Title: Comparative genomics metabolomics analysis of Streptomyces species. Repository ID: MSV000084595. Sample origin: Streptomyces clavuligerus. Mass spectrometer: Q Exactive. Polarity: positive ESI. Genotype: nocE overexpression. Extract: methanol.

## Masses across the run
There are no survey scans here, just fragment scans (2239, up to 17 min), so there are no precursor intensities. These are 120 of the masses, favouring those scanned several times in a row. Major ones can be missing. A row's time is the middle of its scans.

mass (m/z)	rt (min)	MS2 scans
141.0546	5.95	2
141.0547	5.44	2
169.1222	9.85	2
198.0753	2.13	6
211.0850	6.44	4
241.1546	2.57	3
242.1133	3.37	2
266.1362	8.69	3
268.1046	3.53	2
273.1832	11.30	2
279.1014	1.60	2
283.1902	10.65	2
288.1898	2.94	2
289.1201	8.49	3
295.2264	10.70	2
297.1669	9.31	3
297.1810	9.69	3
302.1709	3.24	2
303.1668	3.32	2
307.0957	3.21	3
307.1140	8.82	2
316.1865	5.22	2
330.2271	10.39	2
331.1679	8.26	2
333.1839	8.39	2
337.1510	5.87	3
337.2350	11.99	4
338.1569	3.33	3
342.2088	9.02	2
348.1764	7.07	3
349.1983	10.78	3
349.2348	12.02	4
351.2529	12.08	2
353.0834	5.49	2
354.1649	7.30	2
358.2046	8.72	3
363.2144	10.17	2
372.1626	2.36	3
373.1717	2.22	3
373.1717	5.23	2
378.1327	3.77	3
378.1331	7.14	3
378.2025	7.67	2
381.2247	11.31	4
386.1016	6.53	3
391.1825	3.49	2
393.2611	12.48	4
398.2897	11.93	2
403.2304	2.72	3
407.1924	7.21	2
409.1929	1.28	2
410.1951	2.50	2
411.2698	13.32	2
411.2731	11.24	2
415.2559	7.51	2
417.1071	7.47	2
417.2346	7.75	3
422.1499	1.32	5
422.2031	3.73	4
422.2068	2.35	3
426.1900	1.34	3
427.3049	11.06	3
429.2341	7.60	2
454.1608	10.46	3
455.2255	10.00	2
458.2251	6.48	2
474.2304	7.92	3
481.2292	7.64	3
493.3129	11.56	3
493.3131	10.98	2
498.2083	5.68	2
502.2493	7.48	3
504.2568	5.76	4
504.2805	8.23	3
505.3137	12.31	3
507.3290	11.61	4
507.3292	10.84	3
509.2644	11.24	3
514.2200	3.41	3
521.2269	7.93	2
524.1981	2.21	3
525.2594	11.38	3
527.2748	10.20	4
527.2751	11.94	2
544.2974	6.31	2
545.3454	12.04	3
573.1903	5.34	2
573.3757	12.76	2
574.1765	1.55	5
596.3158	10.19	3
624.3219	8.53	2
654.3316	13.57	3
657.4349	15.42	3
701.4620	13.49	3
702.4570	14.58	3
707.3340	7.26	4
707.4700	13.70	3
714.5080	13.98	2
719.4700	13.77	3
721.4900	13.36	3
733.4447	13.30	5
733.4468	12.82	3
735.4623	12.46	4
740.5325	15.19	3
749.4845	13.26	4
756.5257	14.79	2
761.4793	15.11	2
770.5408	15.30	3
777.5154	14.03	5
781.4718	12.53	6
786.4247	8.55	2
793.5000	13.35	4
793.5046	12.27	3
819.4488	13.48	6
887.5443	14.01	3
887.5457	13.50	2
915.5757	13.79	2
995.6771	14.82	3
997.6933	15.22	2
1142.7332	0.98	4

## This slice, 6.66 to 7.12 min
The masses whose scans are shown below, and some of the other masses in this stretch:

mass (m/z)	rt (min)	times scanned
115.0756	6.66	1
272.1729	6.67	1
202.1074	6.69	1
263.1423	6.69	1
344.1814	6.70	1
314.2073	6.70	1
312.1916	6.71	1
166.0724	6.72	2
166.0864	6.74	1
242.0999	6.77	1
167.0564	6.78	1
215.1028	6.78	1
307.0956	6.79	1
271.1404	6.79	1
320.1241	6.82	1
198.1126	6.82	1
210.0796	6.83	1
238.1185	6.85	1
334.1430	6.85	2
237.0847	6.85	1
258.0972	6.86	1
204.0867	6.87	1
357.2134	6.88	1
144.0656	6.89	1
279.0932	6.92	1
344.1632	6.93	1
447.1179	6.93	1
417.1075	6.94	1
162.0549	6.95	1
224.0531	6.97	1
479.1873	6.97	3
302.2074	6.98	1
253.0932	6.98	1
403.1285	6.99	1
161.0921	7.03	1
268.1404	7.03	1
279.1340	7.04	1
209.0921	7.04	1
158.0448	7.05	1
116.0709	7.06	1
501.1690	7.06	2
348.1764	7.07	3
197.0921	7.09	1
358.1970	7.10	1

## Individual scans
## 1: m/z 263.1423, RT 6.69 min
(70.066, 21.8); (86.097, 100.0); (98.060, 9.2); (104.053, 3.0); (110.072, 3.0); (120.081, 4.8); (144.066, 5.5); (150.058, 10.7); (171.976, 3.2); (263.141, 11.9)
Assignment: Ion C11H23N2O3S+, likely [M+H]+ of C11H22N2O3S; structure open. Estimated probability 0.91. Likely class: Carboxylic acids and derivatives.
Structure candidates for C11H22N2O3S [M+H]+, most likely first: Leu-met, CSCCC(NC(=O)C(N)CC(C)C)C(=O)O (0.17); H-Ile-Met-OH, CCC(C)C(N)C(=O)NC(CCSC)C(=O)O (0.07); something else (0.76)

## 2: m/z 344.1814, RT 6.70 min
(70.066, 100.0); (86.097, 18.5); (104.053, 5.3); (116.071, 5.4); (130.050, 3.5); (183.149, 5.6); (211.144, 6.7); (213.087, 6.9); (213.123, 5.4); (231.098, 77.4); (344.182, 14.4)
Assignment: Ion C15H26N3O6+, likely [M+H]+ of C15H25N3O6; structure open. Estimated probability 1.00.
Structure candidates for C15H25N3O6 [M+H]+, most likely first: Leu-Pro-Asp, CC(C)CC(N)C(=O)N1CCCC1C(=O)NC(CC(=O)O)C(=O)O (0.28); Ile-Pro-Asp, CCC(C)C(N)C(=O)N1CCCC1C(=O)NC(CC(=O)O)C(=O)O (0.09); something else (0.63)

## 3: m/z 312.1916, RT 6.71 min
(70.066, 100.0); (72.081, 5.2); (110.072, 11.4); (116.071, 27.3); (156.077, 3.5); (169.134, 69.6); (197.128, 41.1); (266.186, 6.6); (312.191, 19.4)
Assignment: [M+H]+ of C15H25N3O4; a weak lead is Pro-Val-Pro, CC(C)C(NC(=O)C1CCCN1)C(=O)N1CCCC1C(=O)O or something close to it. Estimated probability 0.63.

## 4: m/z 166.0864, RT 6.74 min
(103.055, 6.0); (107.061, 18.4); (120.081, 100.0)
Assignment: Neutral losses: CH2O2 to 120.081. Likely Phenylalanine, NC(Cc1ccccc1)C(=O)O or a close isomer (C9H11NO2, [M+H]+). Estimated probability 0.72.
Structure candidates for C9H11NO2 [M+H]+, most likely first: Phenylalanine, NC(Cc1ccccc1)C(=O)O (0.46); something else (0.54)

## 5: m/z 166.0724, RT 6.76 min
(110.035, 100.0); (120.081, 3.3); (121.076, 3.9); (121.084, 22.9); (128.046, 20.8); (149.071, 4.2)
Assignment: Ion C6H8N5O+, likely [M+H]+ of C6H7N5O; structure open. A better scan would help confirm this. Estimated probability 0.72.

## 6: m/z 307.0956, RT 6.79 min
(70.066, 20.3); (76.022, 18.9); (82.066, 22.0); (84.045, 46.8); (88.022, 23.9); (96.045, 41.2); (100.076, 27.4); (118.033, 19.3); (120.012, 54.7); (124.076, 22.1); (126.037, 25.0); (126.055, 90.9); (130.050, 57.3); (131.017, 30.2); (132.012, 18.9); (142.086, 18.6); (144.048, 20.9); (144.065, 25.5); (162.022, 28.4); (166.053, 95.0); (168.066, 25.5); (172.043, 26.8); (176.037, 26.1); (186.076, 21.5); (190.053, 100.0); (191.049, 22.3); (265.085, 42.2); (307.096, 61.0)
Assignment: Neutral losses: C2H2O to 265.085. Ion C11H19N2O6S+, likely [M+H]+ of C11H18N2O6S; structure open. Estimated probability 0.82. Likely class: Carboxylic acids and derivatives.

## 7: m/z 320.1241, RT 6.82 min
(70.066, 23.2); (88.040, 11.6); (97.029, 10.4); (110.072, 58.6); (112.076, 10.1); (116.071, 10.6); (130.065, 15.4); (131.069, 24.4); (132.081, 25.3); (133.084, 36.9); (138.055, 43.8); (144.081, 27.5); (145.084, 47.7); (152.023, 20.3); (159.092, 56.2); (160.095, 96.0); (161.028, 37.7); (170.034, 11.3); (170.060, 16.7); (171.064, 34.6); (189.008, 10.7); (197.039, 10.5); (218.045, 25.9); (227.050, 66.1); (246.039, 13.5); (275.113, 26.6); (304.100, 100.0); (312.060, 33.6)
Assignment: The ion is C15H18N3O5+. Estimated probability 0.94.

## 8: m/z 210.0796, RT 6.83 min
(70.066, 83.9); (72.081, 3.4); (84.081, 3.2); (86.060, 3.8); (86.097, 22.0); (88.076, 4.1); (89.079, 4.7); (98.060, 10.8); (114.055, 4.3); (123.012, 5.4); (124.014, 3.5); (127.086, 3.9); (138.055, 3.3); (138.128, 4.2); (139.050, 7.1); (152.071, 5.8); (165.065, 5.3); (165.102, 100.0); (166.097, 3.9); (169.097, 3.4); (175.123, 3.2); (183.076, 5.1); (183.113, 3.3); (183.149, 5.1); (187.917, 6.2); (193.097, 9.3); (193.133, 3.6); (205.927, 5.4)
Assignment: Tentative composition C7H16NO4S+. A better scan would help confirm this. Estimated probability 0.76.

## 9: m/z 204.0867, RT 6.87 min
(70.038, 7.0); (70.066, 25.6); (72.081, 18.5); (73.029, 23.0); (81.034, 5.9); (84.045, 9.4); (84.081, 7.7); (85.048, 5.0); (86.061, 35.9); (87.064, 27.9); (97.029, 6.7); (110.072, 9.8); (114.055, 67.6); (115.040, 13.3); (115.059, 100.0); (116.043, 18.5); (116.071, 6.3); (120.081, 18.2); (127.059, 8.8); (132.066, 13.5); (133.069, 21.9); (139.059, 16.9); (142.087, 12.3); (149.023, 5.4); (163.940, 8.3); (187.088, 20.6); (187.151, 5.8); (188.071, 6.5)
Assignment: The ion is C8H14NO5+. A better scan would help confirm this.

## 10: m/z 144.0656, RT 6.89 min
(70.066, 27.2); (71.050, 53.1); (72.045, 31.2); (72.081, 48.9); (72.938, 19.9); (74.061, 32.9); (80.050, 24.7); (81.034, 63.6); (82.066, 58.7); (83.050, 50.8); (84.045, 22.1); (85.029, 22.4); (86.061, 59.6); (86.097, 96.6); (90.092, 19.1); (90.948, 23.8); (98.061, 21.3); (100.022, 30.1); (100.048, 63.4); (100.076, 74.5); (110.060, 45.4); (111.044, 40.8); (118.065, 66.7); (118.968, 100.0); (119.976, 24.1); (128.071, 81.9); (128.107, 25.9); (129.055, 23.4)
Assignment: Neutral losses: CO2 to 100.076, C2H4O2 to 84.045, CH2O2 + H2O to 80.050, C2H2O3 to 70.066. The ion is C6H10NO3+.

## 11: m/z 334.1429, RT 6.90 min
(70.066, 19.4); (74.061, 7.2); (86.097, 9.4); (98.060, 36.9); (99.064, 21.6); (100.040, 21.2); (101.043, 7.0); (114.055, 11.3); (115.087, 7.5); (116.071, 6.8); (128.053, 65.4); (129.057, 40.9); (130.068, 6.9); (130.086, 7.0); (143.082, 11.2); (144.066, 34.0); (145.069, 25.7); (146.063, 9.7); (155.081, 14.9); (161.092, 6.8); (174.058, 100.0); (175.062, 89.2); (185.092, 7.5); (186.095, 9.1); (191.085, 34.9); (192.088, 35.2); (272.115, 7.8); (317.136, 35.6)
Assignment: Ion C12H21N4O7+, likely [M+H]+ of C12H20N4O7; structure open. What was isolated is the M+1 isotope of that ion. Estimated probability 0.87.

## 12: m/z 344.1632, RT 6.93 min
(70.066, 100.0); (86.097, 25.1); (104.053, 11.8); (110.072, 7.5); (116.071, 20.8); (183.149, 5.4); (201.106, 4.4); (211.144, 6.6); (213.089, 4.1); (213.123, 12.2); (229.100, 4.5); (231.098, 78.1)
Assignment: [M+H]+ of C15H25N3O4S; a weak lead is Met-Pro-Pro, CSCCC(N)C(=O)N1CCCC1C(=O)N1CCCC1C(=O)O or something close to it. Estimated probability 0.61. Likely class: Polypeptides.

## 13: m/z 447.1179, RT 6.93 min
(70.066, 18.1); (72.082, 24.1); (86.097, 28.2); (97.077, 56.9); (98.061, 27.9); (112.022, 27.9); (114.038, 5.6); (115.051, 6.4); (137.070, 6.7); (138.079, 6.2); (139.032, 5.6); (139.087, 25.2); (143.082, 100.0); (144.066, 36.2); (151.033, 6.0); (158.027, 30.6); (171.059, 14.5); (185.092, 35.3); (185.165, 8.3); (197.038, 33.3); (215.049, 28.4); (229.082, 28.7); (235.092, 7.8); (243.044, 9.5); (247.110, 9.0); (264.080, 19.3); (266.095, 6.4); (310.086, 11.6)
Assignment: Tentatively Cephamycin C, COC1(NC(=O)CCCC(N)C(=O)O)C(=O)N2C(C(=O)O)=C(COC(N)=O)CSC21 (C16H22N4O9S, [M+H]+). Estimated probability 0.66.
Structure candidates for C16H22N4O9S [M+H]+, most likely first: Cephamycin C, COC1(NC(=O)CCCC(N)C(=O)O)C(=O)N2C(C(=O)O)=C(COC(N)=O)CSC21 (0.66); something else (0.34)

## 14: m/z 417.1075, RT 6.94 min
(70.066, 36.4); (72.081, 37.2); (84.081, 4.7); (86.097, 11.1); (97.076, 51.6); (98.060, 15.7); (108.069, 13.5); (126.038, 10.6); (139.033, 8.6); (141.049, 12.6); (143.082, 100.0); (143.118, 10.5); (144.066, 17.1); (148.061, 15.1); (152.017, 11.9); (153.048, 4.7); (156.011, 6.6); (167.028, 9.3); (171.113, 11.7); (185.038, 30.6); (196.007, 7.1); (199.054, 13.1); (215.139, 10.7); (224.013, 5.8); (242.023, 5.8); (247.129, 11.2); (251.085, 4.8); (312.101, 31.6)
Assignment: [M+H]+ of C15H20N4O8S; a weak lead is O-Carbamoyl-deacetylcephalosporin C, NC(=O)OCC1=C(C(=O)O)N2C(=O)C(NC(=O)CCCC(N)C(=O)O)C2SC1 or something close to it. Estimated probability 0.52. Likely class: Lactams.
Structure candidates for C15H20N4O8S [M+H]+, most likely first: O-Carbamoyl-deacetylcephalosporin C, NC(=O)OCC1=C(C(=O)O)N2C(=O)C(NC(=O)CCCC(N)C(=O)O)C2SC1 (0.42); something else (0.58)

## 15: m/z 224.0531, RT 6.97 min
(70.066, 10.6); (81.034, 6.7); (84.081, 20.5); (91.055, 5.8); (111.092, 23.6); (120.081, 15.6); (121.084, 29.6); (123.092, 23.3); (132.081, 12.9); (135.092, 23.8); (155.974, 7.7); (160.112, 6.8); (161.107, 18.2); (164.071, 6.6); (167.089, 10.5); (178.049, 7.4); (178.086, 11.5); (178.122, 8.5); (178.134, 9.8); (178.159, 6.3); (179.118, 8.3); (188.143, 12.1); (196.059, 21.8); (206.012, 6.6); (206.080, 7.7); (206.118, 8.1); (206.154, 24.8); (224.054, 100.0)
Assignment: Neutral losses: CO to 196.059. The ion is C8H11NNaO5+. Another ion of the same compound would help confirm this.

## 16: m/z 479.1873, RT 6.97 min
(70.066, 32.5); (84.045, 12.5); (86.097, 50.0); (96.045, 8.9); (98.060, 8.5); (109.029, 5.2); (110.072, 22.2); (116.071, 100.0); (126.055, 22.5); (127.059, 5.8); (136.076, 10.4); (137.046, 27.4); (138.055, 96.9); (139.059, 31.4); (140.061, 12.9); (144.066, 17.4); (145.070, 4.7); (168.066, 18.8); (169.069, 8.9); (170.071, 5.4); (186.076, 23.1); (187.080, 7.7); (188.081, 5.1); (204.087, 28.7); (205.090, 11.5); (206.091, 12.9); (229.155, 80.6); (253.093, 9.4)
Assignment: Ion C19H31N2O12+, likely [M+H]+ of C19H30N2O12; structure open. Estimated probability 0.81.

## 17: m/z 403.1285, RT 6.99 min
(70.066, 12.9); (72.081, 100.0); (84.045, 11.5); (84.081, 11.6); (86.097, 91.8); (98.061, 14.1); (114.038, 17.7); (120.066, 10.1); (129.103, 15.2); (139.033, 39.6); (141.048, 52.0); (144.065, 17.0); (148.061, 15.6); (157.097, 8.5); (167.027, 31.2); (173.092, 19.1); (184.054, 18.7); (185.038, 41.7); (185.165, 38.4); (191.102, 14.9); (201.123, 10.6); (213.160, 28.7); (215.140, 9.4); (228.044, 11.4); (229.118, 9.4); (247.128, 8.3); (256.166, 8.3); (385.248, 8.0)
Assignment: Small ions: 173.092 C7H13N2O3+, 148.061 C5H10NO4+, 144.065 C6H10NO3+, 129.103 C6H13N2O+, 86.097 C5H12N+.

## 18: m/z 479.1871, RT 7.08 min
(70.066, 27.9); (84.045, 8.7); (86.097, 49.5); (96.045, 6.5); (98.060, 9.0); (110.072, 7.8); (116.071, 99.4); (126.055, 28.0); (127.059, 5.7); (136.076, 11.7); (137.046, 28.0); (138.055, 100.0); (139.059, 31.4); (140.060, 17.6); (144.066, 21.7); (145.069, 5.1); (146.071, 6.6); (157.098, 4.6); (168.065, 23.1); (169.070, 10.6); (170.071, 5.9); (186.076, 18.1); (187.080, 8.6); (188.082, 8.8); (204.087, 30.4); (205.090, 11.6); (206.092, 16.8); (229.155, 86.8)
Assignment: Tentative composition C19H31N2O12+. Estimated probability 0.81.

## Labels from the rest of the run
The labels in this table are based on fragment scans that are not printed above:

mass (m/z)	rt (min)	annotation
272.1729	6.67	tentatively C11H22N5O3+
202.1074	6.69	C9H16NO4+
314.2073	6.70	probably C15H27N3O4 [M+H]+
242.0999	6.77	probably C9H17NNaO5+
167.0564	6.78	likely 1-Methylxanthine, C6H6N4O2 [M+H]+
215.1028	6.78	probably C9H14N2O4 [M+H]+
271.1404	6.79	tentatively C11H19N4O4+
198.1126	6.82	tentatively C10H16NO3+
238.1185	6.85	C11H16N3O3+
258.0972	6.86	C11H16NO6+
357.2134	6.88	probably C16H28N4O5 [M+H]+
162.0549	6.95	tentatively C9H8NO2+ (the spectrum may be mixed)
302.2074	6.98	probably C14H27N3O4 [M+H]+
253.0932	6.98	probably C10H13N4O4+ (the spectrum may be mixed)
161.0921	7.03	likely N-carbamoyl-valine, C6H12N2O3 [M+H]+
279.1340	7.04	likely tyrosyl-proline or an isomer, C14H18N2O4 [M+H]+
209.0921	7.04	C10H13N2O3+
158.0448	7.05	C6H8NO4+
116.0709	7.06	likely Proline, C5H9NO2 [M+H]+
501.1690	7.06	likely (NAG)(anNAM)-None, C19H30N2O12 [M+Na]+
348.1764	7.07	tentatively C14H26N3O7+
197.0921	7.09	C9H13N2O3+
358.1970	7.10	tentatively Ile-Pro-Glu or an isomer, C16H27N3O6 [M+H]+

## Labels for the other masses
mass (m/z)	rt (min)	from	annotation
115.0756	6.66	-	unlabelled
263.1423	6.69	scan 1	probably C11H22N2O3S [M+H]+
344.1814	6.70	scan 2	probably C15H25N3O6 [M+H]+
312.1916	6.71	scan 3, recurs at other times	tentatively Pro-Val-Pro or an isomer, C15H25N3O4 [M+H]+ (perhaps background, or a peak's tail)
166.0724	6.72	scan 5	probably C6H7N5O [M+H]+
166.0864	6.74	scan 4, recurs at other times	likely Phenylalanine or an isomer, C9H11NO2 [M+H]+ (perhaps background, or a peak's tail)
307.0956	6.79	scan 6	probably C11H18N2O6S [M+H]+
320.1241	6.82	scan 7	C15H18N3O5+
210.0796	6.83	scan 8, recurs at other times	tentatively C7H16NO4S+ (perhaps background, or a peak's tail)
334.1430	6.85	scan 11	perhaps an isotope peak of C12H21N4O7+
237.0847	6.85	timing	probably [M+Na]+ of the molecule that gives 215.1028 (C9H14N2O4)
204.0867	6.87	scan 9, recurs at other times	probably C8H14NO5+ (perhaps background, or a peak's tail)
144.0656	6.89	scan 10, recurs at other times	probably C6H10NO3+ (perhaps background, or a peak's tail)
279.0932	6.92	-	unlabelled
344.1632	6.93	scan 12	tentatively Met-Pro-Pro or an isomer, C15H25N3O4S [M+H]+
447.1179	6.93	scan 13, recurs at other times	tentatively Cephamycin C, C16H22N4O9S [M+H]+ (perhaps background, or a peak's tail)
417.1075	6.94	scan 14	tentatively O-Carbamoyl-deacetylcephalosporin C or an isomer, C15H20N4O8S [M+H]+
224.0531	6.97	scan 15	probably C8H11NNaO5+
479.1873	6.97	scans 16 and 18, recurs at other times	probably C19H30N2O12 [M+H]+ (perhaps background, or a peak's tail)
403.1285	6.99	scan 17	unlabelled
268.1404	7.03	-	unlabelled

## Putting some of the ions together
- At 6.78 min, 2 masses probably come from one molecule, C9H14N2O4: 215.1028 [M+H]+ and 237.0847 [M+Na]+.